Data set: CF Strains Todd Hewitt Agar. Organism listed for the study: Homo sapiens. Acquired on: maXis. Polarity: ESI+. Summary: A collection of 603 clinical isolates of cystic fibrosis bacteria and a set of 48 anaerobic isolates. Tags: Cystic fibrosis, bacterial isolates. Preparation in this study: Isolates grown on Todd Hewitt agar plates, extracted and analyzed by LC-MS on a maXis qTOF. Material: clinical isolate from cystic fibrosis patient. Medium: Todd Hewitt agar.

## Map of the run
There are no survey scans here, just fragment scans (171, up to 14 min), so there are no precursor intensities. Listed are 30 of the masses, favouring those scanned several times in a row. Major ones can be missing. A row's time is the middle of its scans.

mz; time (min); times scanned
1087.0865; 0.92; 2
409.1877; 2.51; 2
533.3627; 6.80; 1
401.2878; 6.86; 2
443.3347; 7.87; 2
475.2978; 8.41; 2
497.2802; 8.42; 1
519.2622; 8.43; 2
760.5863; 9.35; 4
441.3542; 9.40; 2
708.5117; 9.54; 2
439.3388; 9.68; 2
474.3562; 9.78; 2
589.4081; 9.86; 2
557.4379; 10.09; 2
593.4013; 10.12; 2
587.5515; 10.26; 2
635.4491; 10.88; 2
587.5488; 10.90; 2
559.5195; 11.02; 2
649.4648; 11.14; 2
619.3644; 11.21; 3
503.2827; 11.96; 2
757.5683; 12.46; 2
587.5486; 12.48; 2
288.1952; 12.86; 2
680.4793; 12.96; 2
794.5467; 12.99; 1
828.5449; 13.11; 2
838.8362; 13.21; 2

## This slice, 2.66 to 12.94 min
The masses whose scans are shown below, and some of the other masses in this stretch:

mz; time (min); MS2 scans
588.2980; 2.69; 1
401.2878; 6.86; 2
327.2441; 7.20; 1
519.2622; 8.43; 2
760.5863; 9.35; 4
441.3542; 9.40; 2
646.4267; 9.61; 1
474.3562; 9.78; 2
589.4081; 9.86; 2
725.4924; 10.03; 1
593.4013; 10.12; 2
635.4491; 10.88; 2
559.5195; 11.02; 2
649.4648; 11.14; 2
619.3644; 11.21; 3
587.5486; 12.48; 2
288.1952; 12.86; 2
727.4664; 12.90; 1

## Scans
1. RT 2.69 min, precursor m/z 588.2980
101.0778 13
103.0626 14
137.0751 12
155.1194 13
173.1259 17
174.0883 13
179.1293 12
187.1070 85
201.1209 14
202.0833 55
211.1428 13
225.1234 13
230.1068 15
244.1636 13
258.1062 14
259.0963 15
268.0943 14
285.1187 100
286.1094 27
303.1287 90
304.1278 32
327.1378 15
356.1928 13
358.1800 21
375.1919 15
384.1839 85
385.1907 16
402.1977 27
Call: Likely formula C24H41N7O10 ([M+H]+, ion C24H42N7O10+). Estimated probability 0.89. Class: Carboxylic acids and derivatives. A better scan would help confirm this.

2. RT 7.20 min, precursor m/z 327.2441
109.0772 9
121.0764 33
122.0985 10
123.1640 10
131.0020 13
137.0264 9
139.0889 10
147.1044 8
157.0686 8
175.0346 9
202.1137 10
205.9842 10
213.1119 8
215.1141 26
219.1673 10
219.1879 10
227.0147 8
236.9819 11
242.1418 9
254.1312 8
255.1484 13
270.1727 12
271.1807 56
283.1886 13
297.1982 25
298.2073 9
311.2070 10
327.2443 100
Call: Tentative composition C21H31N2O+.

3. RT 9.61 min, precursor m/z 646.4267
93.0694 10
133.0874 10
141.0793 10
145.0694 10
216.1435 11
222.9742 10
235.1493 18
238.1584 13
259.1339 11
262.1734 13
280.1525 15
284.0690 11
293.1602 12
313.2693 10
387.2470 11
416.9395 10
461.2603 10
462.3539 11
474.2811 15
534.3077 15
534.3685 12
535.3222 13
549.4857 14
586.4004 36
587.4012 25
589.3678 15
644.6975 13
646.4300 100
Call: Mass differences fit C2H4O2 to 586.4004. Low-mass fragments fit 93.0694 C7H9+.

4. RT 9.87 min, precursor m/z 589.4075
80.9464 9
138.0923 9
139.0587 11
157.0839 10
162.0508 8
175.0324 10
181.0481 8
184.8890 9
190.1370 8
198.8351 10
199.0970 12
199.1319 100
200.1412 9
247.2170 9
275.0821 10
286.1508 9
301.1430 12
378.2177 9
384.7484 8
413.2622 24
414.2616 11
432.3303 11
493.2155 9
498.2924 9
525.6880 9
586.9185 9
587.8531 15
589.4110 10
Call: Low-mass fragments fit 138.0923 C8H12NO+.

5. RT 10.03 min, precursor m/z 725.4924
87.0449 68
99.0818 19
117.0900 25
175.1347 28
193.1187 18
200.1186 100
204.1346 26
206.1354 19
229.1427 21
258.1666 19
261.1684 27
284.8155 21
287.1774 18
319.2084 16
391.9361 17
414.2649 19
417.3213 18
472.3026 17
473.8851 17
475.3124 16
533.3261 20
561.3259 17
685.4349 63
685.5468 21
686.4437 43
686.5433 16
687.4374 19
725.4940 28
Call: Low-mass fragments fit 87.0449 C4H7O2+.

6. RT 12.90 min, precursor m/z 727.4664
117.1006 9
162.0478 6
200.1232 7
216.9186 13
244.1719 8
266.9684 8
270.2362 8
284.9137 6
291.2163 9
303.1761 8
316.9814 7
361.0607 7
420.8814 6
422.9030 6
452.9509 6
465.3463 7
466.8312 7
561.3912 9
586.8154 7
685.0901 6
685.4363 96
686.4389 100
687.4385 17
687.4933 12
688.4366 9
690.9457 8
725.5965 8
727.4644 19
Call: Peaks explained: 687.4385 C39H51N12+, 686.4389 C40H52N11+. Tentative composition C42H55N12+.

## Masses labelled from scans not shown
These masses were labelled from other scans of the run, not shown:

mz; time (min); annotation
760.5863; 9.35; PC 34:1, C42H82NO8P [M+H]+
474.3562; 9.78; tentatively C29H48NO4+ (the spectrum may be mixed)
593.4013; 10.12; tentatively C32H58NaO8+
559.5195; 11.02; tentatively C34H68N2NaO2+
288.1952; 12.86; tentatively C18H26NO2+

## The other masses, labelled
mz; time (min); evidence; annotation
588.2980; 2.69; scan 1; probably C24H41N7O10 [M+H]+
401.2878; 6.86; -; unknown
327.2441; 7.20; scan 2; tentatively C21H31N2O+
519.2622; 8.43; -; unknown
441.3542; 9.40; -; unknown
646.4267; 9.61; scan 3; unknown
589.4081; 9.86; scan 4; unknown
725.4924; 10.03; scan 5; unknown
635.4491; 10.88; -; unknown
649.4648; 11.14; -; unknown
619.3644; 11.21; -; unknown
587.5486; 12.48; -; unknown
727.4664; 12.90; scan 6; tentatively C42H55N12+